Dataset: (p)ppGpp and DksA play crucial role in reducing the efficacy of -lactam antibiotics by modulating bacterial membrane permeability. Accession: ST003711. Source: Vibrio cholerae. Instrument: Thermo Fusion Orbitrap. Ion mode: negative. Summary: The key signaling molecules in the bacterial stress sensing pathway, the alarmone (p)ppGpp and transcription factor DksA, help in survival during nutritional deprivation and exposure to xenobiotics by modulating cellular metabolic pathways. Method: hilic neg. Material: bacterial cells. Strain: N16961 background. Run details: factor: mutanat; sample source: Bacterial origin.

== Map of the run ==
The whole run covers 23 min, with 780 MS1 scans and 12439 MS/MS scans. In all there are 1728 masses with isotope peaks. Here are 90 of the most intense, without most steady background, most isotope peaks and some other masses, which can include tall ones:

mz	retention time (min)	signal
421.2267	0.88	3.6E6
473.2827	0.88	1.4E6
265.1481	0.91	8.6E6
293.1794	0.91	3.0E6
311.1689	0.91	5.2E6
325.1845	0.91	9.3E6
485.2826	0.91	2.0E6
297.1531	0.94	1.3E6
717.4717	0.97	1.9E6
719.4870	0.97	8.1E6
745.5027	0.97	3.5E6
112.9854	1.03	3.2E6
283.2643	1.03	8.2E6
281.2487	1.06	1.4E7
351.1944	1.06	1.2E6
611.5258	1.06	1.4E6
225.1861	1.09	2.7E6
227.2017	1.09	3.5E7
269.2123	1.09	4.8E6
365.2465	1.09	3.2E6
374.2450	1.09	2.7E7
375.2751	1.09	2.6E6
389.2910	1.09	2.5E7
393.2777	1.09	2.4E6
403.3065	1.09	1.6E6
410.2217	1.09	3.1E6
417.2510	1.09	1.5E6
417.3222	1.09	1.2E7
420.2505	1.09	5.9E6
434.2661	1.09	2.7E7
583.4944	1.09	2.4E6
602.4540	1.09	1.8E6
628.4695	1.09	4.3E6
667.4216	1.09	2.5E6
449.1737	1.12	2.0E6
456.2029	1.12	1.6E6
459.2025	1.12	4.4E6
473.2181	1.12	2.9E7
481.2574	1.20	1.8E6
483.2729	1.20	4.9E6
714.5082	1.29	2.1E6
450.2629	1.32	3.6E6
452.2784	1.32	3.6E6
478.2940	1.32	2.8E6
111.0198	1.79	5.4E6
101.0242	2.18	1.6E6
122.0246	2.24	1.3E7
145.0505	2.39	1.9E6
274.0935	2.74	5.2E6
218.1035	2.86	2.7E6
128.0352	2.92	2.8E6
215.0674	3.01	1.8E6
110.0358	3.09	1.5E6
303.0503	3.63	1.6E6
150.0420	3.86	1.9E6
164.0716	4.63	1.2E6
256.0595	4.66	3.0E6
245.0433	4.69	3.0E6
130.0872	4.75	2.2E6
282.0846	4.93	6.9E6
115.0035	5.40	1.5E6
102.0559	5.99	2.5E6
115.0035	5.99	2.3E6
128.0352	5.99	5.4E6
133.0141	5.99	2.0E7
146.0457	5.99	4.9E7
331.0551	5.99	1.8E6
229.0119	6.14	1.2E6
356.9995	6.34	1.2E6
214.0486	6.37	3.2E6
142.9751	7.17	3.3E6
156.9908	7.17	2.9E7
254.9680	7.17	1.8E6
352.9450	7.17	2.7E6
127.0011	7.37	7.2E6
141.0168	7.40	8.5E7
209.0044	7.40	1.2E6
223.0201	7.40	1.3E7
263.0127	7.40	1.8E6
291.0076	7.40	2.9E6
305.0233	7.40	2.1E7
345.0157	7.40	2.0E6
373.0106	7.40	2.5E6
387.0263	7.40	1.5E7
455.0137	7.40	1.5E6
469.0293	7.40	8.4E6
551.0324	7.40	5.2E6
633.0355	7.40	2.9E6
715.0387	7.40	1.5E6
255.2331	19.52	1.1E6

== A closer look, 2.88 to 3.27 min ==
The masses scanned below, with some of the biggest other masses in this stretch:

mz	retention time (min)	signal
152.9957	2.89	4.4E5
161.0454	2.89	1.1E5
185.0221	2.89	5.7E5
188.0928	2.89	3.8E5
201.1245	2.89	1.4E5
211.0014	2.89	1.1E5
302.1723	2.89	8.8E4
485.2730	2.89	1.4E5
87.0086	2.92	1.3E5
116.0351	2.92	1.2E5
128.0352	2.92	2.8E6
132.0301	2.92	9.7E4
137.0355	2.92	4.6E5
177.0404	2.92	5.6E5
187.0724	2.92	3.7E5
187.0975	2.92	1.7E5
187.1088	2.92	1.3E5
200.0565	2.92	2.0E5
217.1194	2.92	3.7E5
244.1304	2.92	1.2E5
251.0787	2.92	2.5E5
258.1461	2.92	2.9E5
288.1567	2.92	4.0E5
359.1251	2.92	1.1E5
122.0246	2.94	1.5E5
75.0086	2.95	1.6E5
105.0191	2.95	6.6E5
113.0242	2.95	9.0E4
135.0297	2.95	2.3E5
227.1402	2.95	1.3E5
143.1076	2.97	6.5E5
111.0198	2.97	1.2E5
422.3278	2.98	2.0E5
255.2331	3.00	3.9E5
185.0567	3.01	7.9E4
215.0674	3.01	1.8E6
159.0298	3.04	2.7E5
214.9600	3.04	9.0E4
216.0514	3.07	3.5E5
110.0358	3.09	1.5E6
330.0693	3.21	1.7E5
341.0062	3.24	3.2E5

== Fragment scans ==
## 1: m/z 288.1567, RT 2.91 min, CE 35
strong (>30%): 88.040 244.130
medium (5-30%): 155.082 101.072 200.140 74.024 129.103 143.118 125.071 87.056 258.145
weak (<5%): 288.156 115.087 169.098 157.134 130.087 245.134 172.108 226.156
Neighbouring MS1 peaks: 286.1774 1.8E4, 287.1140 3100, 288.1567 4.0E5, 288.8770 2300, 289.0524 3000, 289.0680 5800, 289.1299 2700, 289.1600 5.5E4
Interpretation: Likely formula C12H23N3O5 ([M-H]-, ion C12H22N3O5-). Estimated probability 0.99.
Peak assignments: 74.024: C2H4NO2- | 87.056: C3H7N2O- | 88.040: C3H6NO2- | 101.072: C4H9N2O- | 115.087: C5H11N2O- | 125.071: C6H9N2O- | 129.103: C6H13N2O- | 143.118: C7H15N2O- | 155.082: C7H11N2O2- | 200.140: C9H18N3O2- | 244.130: C10H18N3O4- | 258.145: C11H20N3O4- | 288.156: precursor

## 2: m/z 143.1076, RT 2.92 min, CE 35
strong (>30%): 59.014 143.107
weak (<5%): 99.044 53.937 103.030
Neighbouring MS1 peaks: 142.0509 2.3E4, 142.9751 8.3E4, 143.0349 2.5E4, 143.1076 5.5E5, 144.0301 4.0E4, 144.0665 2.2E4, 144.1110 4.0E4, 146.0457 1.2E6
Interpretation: Likely formula C8H16O2 ([M-H]-, ion C8H15O2-). Estimated probability 0.77.
Peak assignments: 59.014: C2H3O2- | 143.107: precursor
Chance of each structure for C8H16O2 [M-H]-: Hexyl acetate, CCCCCCOC(C)=O 0.25 | none of these 0.75

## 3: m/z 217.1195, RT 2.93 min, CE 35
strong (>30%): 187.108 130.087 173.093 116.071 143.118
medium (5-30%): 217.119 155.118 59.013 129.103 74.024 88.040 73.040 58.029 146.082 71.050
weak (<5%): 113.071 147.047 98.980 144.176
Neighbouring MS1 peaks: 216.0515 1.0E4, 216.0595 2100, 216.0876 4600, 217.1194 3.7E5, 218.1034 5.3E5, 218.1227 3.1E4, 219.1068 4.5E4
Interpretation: Composition C9H17N2O4-; not identified further. Estimated probability 1.00.
Peak assignments: 58.029: C2H4NO- | 59.013: C2H3O2- | 71.050: C4H7O- | 73.040: C2H5N2O- | 74.024: C2H4NO2- | 88.040: C3H6NO2- | 113.071: C5H9N2O- | 116.071: C5H10NO2- | 129.103: C6H13N2O- | 130.087: C6H12NO2- | 143.118: C7H15N2O- | 146.082: C6H12NO3- | 155.118: C8H15N2O- | 173.093: C7H13N2O3- | 187.108: C8H15N2O3- | 217.119: precursor

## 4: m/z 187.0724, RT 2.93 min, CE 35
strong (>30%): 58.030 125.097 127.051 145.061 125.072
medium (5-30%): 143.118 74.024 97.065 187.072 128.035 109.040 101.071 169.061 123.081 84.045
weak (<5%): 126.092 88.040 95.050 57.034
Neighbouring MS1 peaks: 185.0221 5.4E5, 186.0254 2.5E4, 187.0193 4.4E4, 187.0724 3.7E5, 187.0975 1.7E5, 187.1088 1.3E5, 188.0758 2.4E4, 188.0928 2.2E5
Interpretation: Composition C7H11N2O4-; not identified further. Estimated probability 1.00.
Peak assignments: 57.034: C3H5O- | 58.030: C2H4NO- | 74.024: C2H4NO2- | 84.045: C4H6NO- | 88.040: C3H6NO2- | 95.050: C6H7O- | 97.065: C6H9O- | 101.071: C4H9N2O- | 109.040: C5H5N2O- | 125.072: C6H9N2O- | 127.051: C5H7N2O2- | 128.035: C5H6NO3- | 145.061: C5H9N2O3- | 169.061: C7H9N2O3- | 187.072: precursor

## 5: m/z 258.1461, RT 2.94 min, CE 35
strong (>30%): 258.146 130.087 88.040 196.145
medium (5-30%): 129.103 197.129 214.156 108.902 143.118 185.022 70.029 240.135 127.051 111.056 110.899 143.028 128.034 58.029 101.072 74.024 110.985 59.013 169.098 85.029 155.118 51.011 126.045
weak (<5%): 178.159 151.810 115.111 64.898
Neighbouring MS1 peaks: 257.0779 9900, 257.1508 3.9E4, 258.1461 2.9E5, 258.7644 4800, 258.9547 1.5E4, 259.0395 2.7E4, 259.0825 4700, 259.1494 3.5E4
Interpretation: Composition C11H20N3O4-; not identified further. Estimated probability 1.00.
Peak assignments: 58.029: C2H4NO- | 59.013: C2H3O2- | 70.029: C3H4NO- | 74.024: C2H4NO2- | 85.029: C4H5O2- | 88.040: C3H6NO2- | 101.072: C4H9N2O- | 111.056: C5H7N2O- | 127.051: C5H7N2O2- | 128.034: C5H6NO3- | 129.103: C6H13N2O- | 130.087: C6H12NO2- | 143.118: C7H15N2O- | 155.118: C8H15N2O- | 169.098: C8H13N2O2- | 196.145: C10H18N3O- | 197.129: C10H17N2O2- | 214.156: C10H20N3O2- | 240.135: C11H18N3O3- | 258.146: precursor

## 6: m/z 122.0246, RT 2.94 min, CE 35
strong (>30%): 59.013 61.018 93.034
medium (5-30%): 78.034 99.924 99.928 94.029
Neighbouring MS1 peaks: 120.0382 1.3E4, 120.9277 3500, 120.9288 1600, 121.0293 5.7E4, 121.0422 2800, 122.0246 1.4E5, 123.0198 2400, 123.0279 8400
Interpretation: Likely formula C6H5NO2 ([M-H]-, ion C6H4NO2-).

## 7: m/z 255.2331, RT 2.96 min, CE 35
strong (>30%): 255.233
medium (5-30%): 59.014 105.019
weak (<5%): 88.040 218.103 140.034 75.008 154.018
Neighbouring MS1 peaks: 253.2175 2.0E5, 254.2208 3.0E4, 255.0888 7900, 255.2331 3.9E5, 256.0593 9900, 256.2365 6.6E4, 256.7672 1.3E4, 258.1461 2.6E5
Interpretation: Composition C16H31O2-; not identified further.

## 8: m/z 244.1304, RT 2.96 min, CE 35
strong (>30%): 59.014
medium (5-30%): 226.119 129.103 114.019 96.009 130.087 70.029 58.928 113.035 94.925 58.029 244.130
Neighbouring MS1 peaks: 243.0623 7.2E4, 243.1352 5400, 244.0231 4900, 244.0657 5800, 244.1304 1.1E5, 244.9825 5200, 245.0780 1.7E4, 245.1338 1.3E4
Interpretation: Appears at about the same time as scan 1, which has this ion among its fragments, so it may be a piece formed before the scan. Without that clue: Composition C10H18N3O4-; not identified further. Estimated probability 0.99.
Peak assignments: 58.029: C2H4NO- | 59.014: C2H3O2- | 70.029: C3H4NO- | 96.009: C4H2NO2- | 113.035: C4H5N2O2- | 114.019: C4H4NO3- | 129.103: C6H13N2O- | 130.087: C6H12NO2- | 226.119: C10H16N3O3- | 244.130: precursor

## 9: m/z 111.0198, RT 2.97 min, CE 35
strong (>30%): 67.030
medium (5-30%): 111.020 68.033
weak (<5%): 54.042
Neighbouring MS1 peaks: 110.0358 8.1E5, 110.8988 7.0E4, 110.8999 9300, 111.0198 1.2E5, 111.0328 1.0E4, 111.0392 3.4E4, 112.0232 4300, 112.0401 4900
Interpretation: Ion formula probably C4H3N2O2-. Estimated probability 0.59. The spectrum may be mixed.
Peak assignments: 67.030: C3H3N2- | 111.020: precursor

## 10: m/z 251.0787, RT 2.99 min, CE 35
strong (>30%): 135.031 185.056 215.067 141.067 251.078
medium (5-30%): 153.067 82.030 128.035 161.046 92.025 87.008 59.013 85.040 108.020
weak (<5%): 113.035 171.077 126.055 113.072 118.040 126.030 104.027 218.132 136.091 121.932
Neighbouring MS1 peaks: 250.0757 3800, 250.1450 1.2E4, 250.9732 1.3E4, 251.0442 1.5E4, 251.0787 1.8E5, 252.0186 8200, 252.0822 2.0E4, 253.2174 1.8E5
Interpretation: Likely formula C10H12N4O4 ([M-H]-, ion C10H11N4O4-). Estimated probability 1.00.
Peak assignments: 59.013: C2H3O2- | 82.030: C4H4NO- | 85.040: C3H5N2O- | 87.008: C3H3O3- | 92.025: C4H2N3- | 108.020: C4H2N3O- | 113.035: C4H5N2O2- | 128.035: C5H6NO3- | 135.031: C5H3N4O- | 141.067: C6H9N2O2- | 153.067: C7H9N2O2- | 161.046: C7H5N4O- | 185.056: C7H9N2O4- | 251.078: precursor
Chance of each structure for C10H12N4O4 [M-H]-: Deoxyinosine, O=c1[nH]cnc2c1ncn2C1CC(O)C(CO)O1 0.26 | none of these 0.74

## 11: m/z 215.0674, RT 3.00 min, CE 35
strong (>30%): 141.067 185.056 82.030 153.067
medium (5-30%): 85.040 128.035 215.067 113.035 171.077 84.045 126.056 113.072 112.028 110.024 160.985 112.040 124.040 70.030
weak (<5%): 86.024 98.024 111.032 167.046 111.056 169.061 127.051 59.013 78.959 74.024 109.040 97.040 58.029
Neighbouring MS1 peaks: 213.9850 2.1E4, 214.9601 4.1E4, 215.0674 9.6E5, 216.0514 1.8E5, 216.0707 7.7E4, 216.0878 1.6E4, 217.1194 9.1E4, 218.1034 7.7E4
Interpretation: Composition C8H11N2O5-; not identified further. Estimated probability 1.00.
Peak assignments: 70.030: C3H4NO- | 82.030: C4H4NO- | 84.045: C4H6NO- | 85.040: C3H5N2O- | 86.024: C3H4NO2- | 98.024: C4H4NO2- | 110.024: C5H4NO2- | 111.056: C5H7N2O- | 112.040: C5H6NO2- | 113.035: C4H5N2O2- | 113.072: C5H9N2O- | 124.040: C6H6NO2- | 126.056: C6H8NO2- | 128.035: C5H6NO3- | 141.067: C6H9N2O2- | 153.067: C7H9N2O2- | 167.046: C7H7N2O3- | 171.077: C7H11N2O3- | 185.056: C7H9N2O4- | 215.067: precursor

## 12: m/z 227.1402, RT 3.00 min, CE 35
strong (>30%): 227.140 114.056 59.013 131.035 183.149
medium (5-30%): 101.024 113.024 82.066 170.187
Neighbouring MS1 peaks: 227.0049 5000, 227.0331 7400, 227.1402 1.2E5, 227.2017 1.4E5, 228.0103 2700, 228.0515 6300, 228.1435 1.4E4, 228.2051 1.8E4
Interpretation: Likely formula C11H20N2O3 ([M-H]-, ion C11H19N2O3-). Estimated probability 0.90. Likely class: Carboxylic acids and derivatives.
Peak assignments: 59.013: C2H3O2- | 82.066: C5H8N- | 101.024: C4H5O3- | 113.024: C5H5O3- | 114.056: C5H8NO2- | 183.149: C10H19N2O- | 227.140: precursor
Chance of each structure for C11H20N2O3 [M-H]-: H-Ile-Pro-OH, CCC(C)C(N)C(=O)N1CCCC1C(=O)O 0.06 | Leucylproline, CC(C)CC(N)C(=O)N1CCCC1C(=O)O 0.06 | none of these 0.88

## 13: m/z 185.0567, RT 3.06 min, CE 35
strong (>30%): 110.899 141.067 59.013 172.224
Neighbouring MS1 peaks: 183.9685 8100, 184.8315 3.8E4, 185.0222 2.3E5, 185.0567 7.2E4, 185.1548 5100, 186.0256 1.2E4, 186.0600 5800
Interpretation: Comes out with scan 10, which has this ion among its fragments, so it may be a piece broken off in the ion source. Without that clue: Composition C7H9N2O4-; not identified further. Some main peaks are unassigned, so the spectrum may be mixed. The spectrum may be mixed.

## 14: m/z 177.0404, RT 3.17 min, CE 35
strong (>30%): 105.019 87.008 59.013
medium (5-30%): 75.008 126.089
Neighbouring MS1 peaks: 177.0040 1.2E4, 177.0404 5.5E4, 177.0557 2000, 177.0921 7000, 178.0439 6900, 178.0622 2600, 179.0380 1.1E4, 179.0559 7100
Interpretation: Composition C6H9O6-; not identified further. A better scan would help confirm this. Estimated probability 0.98.
Peak assignments: 59.013: C2H3O2- | 75.008: C2H3O3- | 87.008: C3H3O3- | 105.019: C3H5O4-

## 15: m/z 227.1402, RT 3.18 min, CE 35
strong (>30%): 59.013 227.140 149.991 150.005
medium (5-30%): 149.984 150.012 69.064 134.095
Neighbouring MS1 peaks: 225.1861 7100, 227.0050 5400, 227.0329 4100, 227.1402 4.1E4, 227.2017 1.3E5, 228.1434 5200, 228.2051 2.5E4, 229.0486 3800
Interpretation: Ion formula probably C11H19N2O3-. The spectrum may be mixed.

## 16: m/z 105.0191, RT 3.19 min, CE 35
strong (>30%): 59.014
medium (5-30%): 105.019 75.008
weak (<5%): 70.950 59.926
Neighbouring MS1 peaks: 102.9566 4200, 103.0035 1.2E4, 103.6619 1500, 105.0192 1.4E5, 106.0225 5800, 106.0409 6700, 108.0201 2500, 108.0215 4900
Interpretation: Comes out with scan 14, which has this ion among its fragments, so it may be a piece broken off in the ion source. Without that clue: Ion formula probably C3H5O4-. Estimated probability 0.89.
Peak assignments: 59.014: C2H3O2- | 75.008: C2H3O3- | 105.019: precursor

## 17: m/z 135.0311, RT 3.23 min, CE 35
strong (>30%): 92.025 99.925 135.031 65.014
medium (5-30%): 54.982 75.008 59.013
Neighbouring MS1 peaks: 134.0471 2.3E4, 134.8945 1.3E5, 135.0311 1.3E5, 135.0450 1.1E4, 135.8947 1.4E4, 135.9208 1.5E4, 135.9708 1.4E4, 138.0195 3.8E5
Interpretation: Ion formula probably C5H3N4O-. A better scan would help confirm this. Estimated probability 0.83. The spectrum may be mixed.
Peak assignments: 65.014: C3HN2- | 92.025: C4H2N3- | 135.031: precursor

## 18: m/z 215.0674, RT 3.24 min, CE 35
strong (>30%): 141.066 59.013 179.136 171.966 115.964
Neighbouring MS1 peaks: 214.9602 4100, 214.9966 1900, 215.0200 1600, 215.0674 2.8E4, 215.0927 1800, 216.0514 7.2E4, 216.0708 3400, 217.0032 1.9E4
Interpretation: Composition C8H11N2O5-; not identified further. A better scan would help confirm this. Some main peaks are unassigned, so the spectrum may be mixed.

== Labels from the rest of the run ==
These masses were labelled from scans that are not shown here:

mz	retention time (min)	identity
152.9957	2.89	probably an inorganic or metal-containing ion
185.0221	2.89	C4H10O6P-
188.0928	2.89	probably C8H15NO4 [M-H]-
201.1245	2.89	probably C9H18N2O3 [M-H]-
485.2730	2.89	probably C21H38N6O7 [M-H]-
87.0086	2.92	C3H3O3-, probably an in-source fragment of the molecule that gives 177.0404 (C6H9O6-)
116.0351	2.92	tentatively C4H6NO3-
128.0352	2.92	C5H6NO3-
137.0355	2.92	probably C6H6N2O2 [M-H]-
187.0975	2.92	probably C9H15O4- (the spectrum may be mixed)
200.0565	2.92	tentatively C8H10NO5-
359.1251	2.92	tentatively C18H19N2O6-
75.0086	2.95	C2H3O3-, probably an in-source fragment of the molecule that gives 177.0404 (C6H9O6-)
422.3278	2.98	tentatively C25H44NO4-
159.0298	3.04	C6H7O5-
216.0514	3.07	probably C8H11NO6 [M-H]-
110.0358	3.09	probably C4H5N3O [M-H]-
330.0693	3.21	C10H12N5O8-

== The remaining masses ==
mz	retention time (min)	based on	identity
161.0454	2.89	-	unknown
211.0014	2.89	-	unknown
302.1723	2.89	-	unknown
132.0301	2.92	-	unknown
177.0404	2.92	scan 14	probably C6H9O6-
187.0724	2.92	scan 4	C7H11N2O4-
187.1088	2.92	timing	probably an in-source fragment of the molecule that gives 217.1194 (C9H17N2O4-)
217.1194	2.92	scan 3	C9H17N2O4-
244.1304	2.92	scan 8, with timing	C10H18N3O4-, probably an in-source fragment of the molecule that gives 288.1567 (C12H23N3O5)
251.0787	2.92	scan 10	probably C10H12N4O4 [M-H]-
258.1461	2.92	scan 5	C11H20N3O4-
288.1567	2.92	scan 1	probably C12H23N3O5 [M-H]-
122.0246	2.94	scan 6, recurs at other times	probably C6H5NO2 [M-H]- (perhaps background, or a peak's tail)
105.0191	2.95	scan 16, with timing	C3H5O4-, probably an in-source fragment of the molecule that gives 177.0404 (C6H9O6-)
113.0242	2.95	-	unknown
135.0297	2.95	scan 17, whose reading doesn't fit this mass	unknown
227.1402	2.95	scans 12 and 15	probably C11H20N2O3 [M-H]-
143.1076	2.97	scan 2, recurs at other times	probably C8H16O2 [M-H]- (perhaps background, or a peak's tail)
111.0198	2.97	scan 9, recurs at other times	tentatively C4H3N2O2- (the spectrum may be mixed) (perhaps background, or a peak's tail)
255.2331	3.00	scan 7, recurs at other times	probably C16H31O2- (perhaps background, or a peak's tail)
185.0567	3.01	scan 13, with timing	C7H9N2O4-, probably an in-source fragment of the molecule that gives 251.0787 (C10H12N4O4)
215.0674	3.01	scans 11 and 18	C8H11N2O5-
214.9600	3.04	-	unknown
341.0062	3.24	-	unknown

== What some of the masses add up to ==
- At 2.92 min, 2 masses probably come from one molecule, C12H23N3O5: 288.1567 [M-H]- and 244.1304 fragment.
- At 2.92 min, 2 masses probably come from one molecule, C10H12N4O4: 251.0787 [M-H]- and 185.0567 fragment.